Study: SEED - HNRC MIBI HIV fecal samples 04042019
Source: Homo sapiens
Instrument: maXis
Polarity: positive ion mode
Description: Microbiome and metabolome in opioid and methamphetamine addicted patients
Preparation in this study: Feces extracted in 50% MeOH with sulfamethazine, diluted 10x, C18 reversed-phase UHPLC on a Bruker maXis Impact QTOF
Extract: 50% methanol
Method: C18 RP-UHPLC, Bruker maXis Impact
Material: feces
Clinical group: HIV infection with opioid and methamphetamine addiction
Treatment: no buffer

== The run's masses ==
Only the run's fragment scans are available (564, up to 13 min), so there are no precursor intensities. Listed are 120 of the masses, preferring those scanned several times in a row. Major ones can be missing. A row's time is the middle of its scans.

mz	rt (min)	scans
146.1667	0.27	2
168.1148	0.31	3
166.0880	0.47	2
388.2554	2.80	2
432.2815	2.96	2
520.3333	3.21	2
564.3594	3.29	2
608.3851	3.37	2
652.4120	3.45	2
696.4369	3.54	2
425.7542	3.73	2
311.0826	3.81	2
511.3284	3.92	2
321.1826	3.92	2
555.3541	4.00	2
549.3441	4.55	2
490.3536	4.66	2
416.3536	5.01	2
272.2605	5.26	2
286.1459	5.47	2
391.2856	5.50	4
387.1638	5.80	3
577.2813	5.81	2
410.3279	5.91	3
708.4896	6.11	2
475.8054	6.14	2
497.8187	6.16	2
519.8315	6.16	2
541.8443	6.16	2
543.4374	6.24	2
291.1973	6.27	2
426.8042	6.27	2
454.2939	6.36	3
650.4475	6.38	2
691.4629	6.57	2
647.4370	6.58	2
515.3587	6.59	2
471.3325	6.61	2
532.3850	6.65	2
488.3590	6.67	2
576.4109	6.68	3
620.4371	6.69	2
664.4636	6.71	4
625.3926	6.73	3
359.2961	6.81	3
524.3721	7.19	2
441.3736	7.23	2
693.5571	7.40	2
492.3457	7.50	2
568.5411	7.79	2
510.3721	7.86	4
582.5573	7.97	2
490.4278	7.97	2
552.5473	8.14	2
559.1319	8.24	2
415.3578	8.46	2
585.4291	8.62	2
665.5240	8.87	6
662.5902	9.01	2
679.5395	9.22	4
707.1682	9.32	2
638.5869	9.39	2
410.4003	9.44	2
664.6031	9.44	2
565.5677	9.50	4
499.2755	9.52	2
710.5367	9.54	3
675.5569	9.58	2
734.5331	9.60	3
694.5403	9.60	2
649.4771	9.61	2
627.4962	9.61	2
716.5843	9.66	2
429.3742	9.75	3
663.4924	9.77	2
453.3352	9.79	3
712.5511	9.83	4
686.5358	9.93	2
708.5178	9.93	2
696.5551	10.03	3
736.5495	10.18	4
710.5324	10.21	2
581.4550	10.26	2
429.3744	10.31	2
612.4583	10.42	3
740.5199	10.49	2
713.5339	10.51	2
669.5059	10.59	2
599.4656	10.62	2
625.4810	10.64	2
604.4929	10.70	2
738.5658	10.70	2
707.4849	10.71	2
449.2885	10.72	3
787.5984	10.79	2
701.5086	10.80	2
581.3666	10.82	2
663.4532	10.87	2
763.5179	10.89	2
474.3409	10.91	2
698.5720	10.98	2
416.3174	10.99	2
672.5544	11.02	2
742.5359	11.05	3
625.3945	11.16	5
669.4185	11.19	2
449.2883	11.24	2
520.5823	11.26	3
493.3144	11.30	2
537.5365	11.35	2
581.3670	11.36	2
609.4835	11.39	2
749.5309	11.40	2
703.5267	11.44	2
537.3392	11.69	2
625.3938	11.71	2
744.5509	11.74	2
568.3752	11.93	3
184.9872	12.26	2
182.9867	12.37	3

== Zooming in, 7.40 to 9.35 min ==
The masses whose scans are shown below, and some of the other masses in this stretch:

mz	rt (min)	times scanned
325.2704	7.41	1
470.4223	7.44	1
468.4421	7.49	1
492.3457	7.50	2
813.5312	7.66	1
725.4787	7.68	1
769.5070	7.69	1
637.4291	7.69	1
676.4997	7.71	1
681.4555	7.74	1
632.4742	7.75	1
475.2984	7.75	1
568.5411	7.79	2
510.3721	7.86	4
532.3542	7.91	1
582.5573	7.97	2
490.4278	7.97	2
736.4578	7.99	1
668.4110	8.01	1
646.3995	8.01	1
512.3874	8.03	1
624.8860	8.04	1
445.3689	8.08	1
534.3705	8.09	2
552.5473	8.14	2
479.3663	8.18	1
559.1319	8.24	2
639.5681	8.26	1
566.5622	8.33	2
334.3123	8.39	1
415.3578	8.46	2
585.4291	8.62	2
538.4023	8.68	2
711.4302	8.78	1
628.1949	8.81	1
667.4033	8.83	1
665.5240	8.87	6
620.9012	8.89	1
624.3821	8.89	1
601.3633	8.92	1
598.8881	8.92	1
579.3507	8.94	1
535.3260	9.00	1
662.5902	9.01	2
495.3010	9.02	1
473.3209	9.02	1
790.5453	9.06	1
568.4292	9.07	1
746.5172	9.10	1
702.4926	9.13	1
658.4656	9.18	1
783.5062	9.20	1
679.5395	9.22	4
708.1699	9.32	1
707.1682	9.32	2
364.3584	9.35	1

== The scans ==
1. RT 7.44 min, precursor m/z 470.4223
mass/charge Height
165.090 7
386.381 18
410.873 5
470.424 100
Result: Ion formula probably C28H56NO4+. (p = 0.70).
Chance of each structure for C28H52O4 [M+NH4]+:
  didodecyl (Z)-but-2-enedioate, CCCCCCCCCCCCOC(=O)C=CC(=O)OCCCCCCCCCCCC 14%
  something else 86%
Peak formulas, by exact mass:
  386.381: C27H48N+
  470.424: C28H56NO4+ (precursor)

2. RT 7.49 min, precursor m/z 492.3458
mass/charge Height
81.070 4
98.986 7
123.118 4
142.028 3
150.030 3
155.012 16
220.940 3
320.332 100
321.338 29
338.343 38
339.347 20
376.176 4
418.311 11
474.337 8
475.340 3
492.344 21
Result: Probably LPE O-20:2, C25H50NO6P, as [M+H]+. (p = 0.88).
Peak formulas, by exact mass:
  98.986: H4O4P+
  123.118: C9H15+
  155.012: C3H8O5P+
  320.332: C22H42N+ (C3H9O6P lost)
  338.343: C22H44NO+ (C3H7O5P lost)
  418.311: C22H45NO4P+ (C3H6O2 lost)
  474.337: C25H49NO5P+ (H2O lost)
  492.344: C25H51NO6P+ (precursor)

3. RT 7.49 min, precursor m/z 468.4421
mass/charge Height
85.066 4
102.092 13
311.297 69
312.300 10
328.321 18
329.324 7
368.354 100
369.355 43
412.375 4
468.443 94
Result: Tentatively CCCCCCCCCCCCCCCCCC(=O)OCCN1C(C)(C)CC(O)CC1(C)C or a related isomer (C29H57NO3, [M+H]+). (p = 0.63).
Peak formulas, by exact mass:
  85.066: C5H9O+
  102.092: C5H12NO+
  311.297: C20H39O2+ (C9H19NO lost)
  328.321: C20H42NO2+ (C9H16O lost)
  368.354: C23H46NO2+ (C6H12O lost)
  468.443: C29H58NO3+ (precursor)

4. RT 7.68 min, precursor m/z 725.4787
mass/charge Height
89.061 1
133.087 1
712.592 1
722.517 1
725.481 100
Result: Ion formula probably C38H70NaO11+. Another ion of the same compound would help confirm this.

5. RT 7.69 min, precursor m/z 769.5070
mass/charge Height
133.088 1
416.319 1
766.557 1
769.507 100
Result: C40H74NaO12+; most likely C40H74O12 as [M+Na]+. No structure assigned. (p = 0.85). Likely class: Benzene and substituted derivatives. Another ion of the same compound would help confirm this.
Peak formulas, by exact mass:
  133.088: C6H13O3+
  769.507: C40H74NaO12+ (precursor)

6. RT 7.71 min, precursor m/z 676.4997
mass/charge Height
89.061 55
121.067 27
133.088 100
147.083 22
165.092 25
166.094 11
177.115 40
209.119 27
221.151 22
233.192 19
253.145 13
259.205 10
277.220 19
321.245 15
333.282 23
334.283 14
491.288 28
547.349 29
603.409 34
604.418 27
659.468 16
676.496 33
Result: C36H70NO10+; most likely C36H66O10 as [M+NH4]+. No structure assigned. (p = 0.95).
Peak formulas, by exact mass:
  147.083: C10H11O+
  165.092: C10H13O2+
  209.119: C12H17O3+
  233.192: C16H25O+
  253.145: C14H21O4+
  277.220: C18H29O2+
  321.245: C20H33O3+
  333.282: C22H37O2+
  491.288: C24H43O10+ (C12H27N lost)
  547.349: C28H51O10+ (C8H19N lost)

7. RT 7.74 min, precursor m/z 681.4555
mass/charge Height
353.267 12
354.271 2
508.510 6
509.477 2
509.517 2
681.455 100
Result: Appears at about the same time as scan 6, and the two masses fit one molecule, C36H66O10, as [M+NH4]+ there and [M+Na]+ here. The ion is then C36H66NaO10+.
Peak formulas, by exact mass:
  353.267: C19H38NaO4+
  681.455: C36H66NaO10+ (precursor)

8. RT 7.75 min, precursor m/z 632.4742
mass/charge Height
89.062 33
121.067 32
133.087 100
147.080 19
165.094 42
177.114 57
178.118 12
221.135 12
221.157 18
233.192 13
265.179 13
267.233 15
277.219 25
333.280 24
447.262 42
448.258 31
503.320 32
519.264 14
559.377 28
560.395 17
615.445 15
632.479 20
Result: The ion is C34H66NO9+. (p = 0.99). Likely class: Benzene and substituted derivatives.
Peak formulas, by exact mass:
  121.067: C8H9O+
  221.135: C17H17+
  221.157: C14H21O2+
  233.192: C16H25O+
  267.233: C17H31O2+
  277.219: C18H29O2+
  333.280: C22H37O2+
  447.262: C22H39O9+ (C12H27N lost)
  448.258: C21H38NO9+ (C13H28 lost)
  632.479: C34H66NO9+ (precursor)

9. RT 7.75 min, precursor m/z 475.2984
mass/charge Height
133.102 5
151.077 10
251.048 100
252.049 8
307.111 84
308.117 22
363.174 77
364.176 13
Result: C28H44O4P+; most likely C28H43O4P as [M+H]+. No structure assigned. (p = 0.90). Likely class: Organic phosphoric acids and derivatives.
Peak formulas, by exact mass:
  133.102: C10H13+
  251.048: C12H12O4P+
  307.111: C16H20O4P+ (C12H24 lost)
  363.174: C20H28O4P+ (C8H16 lost)

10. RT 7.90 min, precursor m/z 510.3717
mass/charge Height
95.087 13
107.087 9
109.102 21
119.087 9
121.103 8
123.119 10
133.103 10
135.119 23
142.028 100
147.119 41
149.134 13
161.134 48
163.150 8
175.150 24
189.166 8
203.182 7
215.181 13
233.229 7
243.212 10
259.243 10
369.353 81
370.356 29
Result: [M+H]+ of C29H52NO4P; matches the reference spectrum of C12CC=C3CC(OP(=O)(O)OCCN)CCC3(C)C1CCC1(C)C(C(C)CCCC(C)C)CCC21. Regioisomers cannot be ruled out by MS2.
Peak formulas, by exact mass:
  95.087: C7H11+
  107.087: C8H11+
  109.102: C8H13+
  119.087: C9H11+
  121.103: C9H13+
  123.119: C9H15+
  133.103: C10H13+
  135.119: C10H15+
  142.028: C2H9NO4P+
  147.119: C11H15+
  149.134: C11H17+
  161.134: C12H17+
  163.150: C12H19+
  175.150: C13H19+
  189.166: C14H21+
  203.182: C15H23+
  215.181: C16H23+
  233.229: C17H29+
  243.212: C18H27+
  259.243: C19H31+
  369.353: C27H45+ (C2H8NO4P lost)

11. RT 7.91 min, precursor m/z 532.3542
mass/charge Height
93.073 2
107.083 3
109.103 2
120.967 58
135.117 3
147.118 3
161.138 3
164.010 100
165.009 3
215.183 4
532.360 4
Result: Elutes with scan 10, and together they fit one molecule, C29H52NO4P, as [M+H]+ there and [M+Na]+ here. Tentatively CC(C)CCCC(C)C1CCC2C3CC=C4CC(OP(=O)(O)OCCN)CCC4(C)C3CCC12C or a related isomer (C29H52NO4P, [M+Na]+). (p = 0.65). Likely class: Steroids and steroid derivatives.
Chance of each structure for C29H52NO4P [M+Na]+:
  CC(C)CCCC(C)C1CCC2C3CC=C4CC(OP(=O)(O)OCCN)CCC4(C)C3CCC12C 24%
  something else 76%
Peak formulas, by exact mass:
  164.010: C2H8NNaO4P+
  532.360: C29H52NNaO4P+ (precursor)

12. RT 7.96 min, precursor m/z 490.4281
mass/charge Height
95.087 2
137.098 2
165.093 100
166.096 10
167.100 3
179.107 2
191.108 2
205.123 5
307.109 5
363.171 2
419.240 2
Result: The ion is C31H56NO3+. (p = 0.96). Likely class: Prenol lipids.
Peak formulas, by exact mass:
  165.093: C10H13O2+
  205.123: C13H17O2+

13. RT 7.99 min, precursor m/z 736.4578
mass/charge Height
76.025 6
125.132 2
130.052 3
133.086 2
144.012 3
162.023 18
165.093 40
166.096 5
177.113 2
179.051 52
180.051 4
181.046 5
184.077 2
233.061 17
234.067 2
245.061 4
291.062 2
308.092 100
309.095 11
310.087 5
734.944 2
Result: The ion is C39H66N3O8S+. (p = 0.96).
Peak formulas, by exact mass:
  162.023: C5H8NO3S+
  165.093: C10H13O2+

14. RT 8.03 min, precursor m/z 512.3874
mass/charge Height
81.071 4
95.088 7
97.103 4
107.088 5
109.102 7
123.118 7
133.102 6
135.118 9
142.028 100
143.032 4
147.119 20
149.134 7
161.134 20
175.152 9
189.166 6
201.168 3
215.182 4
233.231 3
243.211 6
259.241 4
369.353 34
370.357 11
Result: C29H55NO4P+; most likely C29H54NO4P as [M+H]+. No structure assigned. (p = 0.78). Likely class: Steroids and steroid derivatives.
Chance of each structure for C29H54NO4P [M+H]+:
  CC(C)CCCC(C)C1CCC2C3CCC4CC(OP(=O)(O)OCCN)CCC4(C)C3CCC12C (in silico) 16%
  something else 84%
Peak formulas, by exact mass:
  95.088: C7H11+
  97.103: C7H13+
  107.088: C8H11+
  109.102: C8H13+
  123.118: C9H15+
  133.102: C10H13+
  135.118: C10H15+
  142.028: C2H9NO4P+
  147.119: C11H15+
  149.134: C11H17+
  161.134: C12H17+
  189.166: C14H21+
  215.182: C16H23+
  243.211: C18H27+
  369.353: C27H45+

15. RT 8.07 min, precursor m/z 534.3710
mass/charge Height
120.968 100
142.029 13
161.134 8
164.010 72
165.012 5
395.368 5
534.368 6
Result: Elutes with scan 14, and together they fit one molecule, C29H54NO4P, as [M+H]+ there and [M+Na]+ here. So this ion is probably C29H54NNaO4P+.

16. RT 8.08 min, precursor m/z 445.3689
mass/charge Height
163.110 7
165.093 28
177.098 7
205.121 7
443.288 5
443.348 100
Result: The ion is C29H49O3+. A better scan would help confirm this.

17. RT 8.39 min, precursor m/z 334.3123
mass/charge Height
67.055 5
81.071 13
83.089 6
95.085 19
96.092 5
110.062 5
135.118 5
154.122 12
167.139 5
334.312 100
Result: Ion formula probably C22H40NO+. (p = 0.82).
Peak formulas, by exact mass:
  67.055: C5H7+
  81.071: C6H9+
  95.085: C7H11+
  110.062: C6H8NO+
  135.118: C10H15+ (C12H25NO lost)
  334.312: C22H40NO+ (precursor)

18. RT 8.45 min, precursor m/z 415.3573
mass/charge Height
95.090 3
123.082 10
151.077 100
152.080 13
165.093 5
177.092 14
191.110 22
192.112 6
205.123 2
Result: C28H47O2+; most likely C28H46O2 as [M+H]+. No structure assigned. (p = 0.70). Likely class: Prenol lipids.
Chance of each structure for C28H46O2 [M+H]+:
  CC(C)=CCCC(C)CCCC(C)CCCC1(C)CCc2cc(O)c(C)c(C)c2O1 28%
  CC(C)=CCCC(C)CCCC(C)CCCC1(C)CCc2c(C)c(O)cc(C)c2O1 13%
  something else 59%
Peak formulas, by exact mass:
  123.082: C8H11O+
  151.077: C9H11O2+
  165.093: C10H13O2+
  177.092: C11H13O2+
  191.110: C12H15O2+

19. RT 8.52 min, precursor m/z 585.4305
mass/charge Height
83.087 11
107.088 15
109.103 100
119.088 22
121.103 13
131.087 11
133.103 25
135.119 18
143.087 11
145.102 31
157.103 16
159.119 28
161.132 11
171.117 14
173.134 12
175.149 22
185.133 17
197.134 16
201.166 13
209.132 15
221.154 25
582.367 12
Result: C40H57O3+; most likely C40H56O3 as [M+H]+. No structure assigned. (p = 0.81).
Chance of each structure for C40H56O3 [M+H]+:
  Antheraxanthin, CC(C=CC=C(C)C=CC1=C(C)CC(O)CC1(C)C)=CC=CC=C(C)C=CC=C(C)C=CC12OC1(C)CC(O)CC2(C)C 24%
  capsanthin, CC(C=CC=C(C)C=CC(=O)C1(C)CC(O)CC1(C)C)=CC=CC=C(C)C=CC=C(C)C=CC1=C(C)CC(O)CC1(C)C 21%
  CC(=O)CCCC(C)(C)C(=O)C=CC(C)=CC=CC(C)=CC=CC=C(C)C=CC=C(C)C=CC12OC1(C)CCCC2(C)C 4%
  something else 51%
Peak formulas, by exact mass:
  83.087: C6H11+
  109.103: C8H13+
  119.088: C9H11+
  121.103: C9H13+
  131.087: C10H11+
  133.103: C10H13+
  135.119: C10H15+
  143.087: C11H11+
  145.102: C11H13+
  157.103: C12H13+
  159.119: C12H15+
  173.134: C13H17+
  175.149: C13H19+
  185.133: C14H17+
  197.134: C15H17+
  201.166: C15H21+
  221.154: C14H21O2+

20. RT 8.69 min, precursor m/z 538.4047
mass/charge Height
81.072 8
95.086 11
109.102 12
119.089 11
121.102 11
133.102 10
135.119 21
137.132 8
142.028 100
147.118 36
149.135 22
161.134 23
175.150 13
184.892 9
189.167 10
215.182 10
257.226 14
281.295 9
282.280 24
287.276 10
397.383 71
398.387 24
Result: Level 3: C31H56NO4P | [M+H]+ | CCC(CCC(C)C1CCC2C3CC=C4CC(OP(=O)(O)OCCN)CCC4(C)C3CCC12C)C(C)C or isomer.
Peak formulas, by exact mass:
  81.072: C6H9+
  95.086: C7H11+
  109.102: C8H13+
  121.102: C9H13+
  133.102: C10H13+
  135.119: C10H15+
  142.028: C2H9NO4P+
  147.118: C11H15+
  149.135: C11H17+
  161.134: C12H17+
  175.150: C13H19+
  215.182: C16H23+
  287.276: C21H35+
  397.383: C29H49+ (C2H8NO4P lost)

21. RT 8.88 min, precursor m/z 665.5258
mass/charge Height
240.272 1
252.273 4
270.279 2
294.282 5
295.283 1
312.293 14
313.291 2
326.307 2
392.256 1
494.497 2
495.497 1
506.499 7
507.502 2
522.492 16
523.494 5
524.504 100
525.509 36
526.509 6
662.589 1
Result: C35H74N2O7P+; most likely C35H73N2O7P as [M+H]+. No structure assigned. (p = 0.98). Likely class: Organic phosphoric acids and derivatives.
Peak formulas, by exact mass:
  294.282: C19H36NO+
  312.293: C19H38NO2+
  506.499: C33H64NO2+
  522.492: C33H64NO3+
  524.504: C33H66NO3+ (C2H8NO4P lost)

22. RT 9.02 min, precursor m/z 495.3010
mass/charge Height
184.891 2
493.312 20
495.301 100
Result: Ion formula probably C33H39N2O2+. A better scan would help confirm this.

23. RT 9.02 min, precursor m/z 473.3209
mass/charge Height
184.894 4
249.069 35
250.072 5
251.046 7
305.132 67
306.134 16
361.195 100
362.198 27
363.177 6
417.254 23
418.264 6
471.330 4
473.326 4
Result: C29H46O3P+; most likely C29H45O3P as [M+H]+. No structure assigned. (p = 0.94). Likely class: Benzene and substituted derivatives.
Chance of each structure for C29H45O3P [M+H]+:
  CC(C)(C)c1ccc(OP(C)(=O)Oc2ccc(C(C)(C)C)cc2C(C)(C)C)c(C(C)(C)C)c1 25%
  bis(2,4-ditert-butylphenyl) methyl phosphite, COP(Oc1ccc(C(C)(C)C)cc1C(C)(C)C)Oc1ccc(C(C)(C)C)cc1C(C)(C)C 14%
  Cc1cc(C(C)(C)C)c(OP(O)Oc2ccc(C(C)(C)C)cc2C(C)(C)C)c(C(C)(C)C)c1 11%
  something else 50%
Peak formulas, by exact mass:
  249.069: C13H14O3P+
  305.132: C17H22O3P+ (C12H24 lost)
  361.195: C21H30O3P+ (C8H16 lost)
  473.326: C29H46O3P+ (precursor)

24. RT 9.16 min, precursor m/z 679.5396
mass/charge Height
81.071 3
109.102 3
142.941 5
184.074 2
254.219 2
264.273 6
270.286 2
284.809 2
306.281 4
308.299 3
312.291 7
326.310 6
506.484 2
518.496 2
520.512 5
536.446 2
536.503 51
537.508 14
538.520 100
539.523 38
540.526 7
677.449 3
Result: Lipid PE-Cer 34:0;O3 (C36H75N2O7P, [M+H]+); chains and positions are not fixed. (p = 0.96).
Peak formulas, by exact mass:
  264.273: C18H34N+
  312.291: C19H38NO2+
  326.310: C20H40NO2+
  520.512: C34H66NO2+
  538.520: C34H68NO3+ (C2H8NO4P lost)

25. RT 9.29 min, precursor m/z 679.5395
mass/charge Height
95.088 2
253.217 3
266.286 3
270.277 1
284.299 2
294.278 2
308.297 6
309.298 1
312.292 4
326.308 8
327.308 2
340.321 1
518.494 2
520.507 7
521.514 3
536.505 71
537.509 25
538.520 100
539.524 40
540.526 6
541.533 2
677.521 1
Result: Lipid PE-Cer 34:0;O3 (C36H75N2O7P, [M+H]+); chains and positions are not fixed. (p = 0.97).
Peak formulas, by exact mass:
  308.297: C20H38NO+
  326.308: C20H40NO2+

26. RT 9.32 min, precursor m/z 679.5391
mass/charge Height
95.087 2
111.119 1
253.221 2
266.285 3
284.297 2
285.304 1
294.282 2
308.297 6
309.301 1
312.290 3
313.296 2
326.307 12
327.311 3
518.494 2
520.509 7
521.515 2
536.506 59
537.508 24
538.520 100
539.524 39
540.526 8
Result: Lipid PE-Cer 34:0;O3 (C36H75N2O7P, [M+H]+); chains and positions are not fixed. (p = 0.97).
Peak formulas, by exact mass:
  308.297: C20H38NO+
  326.307: C20H40NO2+
  536.506: C34H66NO3+

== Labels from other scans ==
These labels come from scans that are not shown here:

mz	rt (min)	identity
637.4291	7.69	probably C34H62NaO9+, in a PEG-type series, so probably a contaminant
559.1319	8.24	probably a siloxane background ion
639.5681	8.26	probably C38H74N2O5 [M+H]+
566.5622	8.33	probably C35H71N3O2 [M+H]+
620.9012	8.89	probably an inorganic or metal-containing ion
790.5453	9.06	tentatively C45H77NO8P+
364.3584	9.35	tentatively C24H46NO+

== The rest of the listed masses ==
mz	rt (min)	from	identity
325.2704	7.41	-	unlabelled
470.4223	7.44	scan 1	tentatively C28H56NO4+
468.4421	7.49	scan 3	tentatively CCCCCCCCCCCCCCCCCC(=O)OCCN1C(C)(C)CC(O)CC1(C)C or an isomer, C29H57NO3 [M+H]+, usually a lab contaminant
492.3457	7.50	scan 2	likely LPE O-20:2, C25H50NO6P [M+H]+
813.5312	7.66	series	likely an ethoxylated polymer, one of a series 44.026 Da apart in neutral mass
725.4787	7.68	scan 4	tentatively C38H70NaO11+, in a PEG-type series, so probably a contaminant
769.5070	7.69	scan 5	probably C40H74O12 [M+Na]+, in a PEG-type series, so probably a contaminant
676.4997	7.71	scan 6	probably C36H66O10 [M+NH4]+
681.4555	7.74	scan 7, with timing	probably [M+Na]+ of the molecule that gives 676.4997 (C36H66O10)
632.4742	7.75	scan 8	C34H66NO9+
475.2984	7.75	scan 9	probably C28H43O4P [M+H]+
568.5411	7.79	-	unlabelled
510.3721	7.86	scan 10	putatively CC(C)CCCC(C)C1CCC2C3CC=C4CC(OP(=O)(O)OCCN)CCC4(C)C3CCC12C, C29H52NO4P [M+H]+
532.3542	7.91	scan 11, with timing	probably [M+Na]+ of the molecule that gives 510.3721 (C29H52NO4P)
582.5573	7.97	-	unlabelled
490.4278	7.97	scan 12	C31H56NO3+
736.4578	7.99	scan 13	C39H66N3O8S+
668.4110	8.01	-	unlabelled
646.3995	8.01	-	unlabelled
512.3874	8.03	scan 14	probably C29H54NO4P [M+H]+
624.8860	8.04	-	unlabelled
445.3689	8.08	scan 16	probably C29H49O3+
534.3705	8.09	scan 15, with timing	probably [M+Na]+ of the molecule that gives 512.3874 (C29H54NO4P)
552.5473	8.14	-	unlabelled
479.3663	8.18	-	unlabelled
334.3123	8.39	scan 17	tentatively C22H40NO+
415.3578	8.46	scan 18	probably C28H46O2 [M+H]+
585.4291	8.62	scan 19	probably C40H56O3 [M+H]+
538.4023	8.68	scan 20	tentatively CCC(CCC(C)C1CCC2C3CC=C4CC(OP(=O)(O)OCCN)CCC4(C)C3CCC12C)C(C)C or an isomer, C31H56NO4P [M+H]+
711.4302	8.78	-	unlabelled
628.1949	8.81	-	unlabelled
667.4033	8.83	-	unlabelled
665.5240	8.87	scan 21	probably C35H73N2O7P [M+H]+
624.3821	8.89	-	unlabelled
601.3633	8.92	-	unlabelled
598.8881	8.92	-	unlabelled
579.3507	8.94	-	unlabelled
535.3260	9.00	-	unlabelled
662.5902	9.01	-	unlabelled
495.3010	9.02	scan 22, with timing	tentatively C33H39N2O2+, though it may just be [M+Na]+ of the molecule that gives 473.3209 (C29H45O3P)
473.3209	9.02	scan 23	probably C29H45O3P [M+H]+
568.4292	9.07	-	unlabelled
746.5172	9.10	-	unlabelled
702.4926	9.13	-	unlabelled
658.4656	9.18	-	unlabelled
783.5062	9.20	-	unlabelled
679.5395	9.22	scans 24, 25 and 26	PE-Cer 34:0;O3, C36H75N2O7P [M+H]+
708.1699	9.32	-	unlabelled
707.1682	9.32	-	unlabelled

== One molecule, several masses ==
- At 7.71 min, 2 masses probably come from one molecule, C36H66O10: 676.4997 [M+NH4]+ and 681.4555 [M+Na]+.
- At 7.86 min, 2 masses probably come from one molecule, putatively CC(C)CCCC(C)C1CCC2C3CC=C4CC(OP(=O)(O)OCCN)CCC4(C)C3CCC12C (C29H52NO4P): 510.3721 [M+H]+ and 532.3542 [M+Na]+.
- At 8.03 min, 2 masses probably come from one molecule, C29H54NO4P: 512.3874 [M+H]+ and 534.3705 [M+Na]+.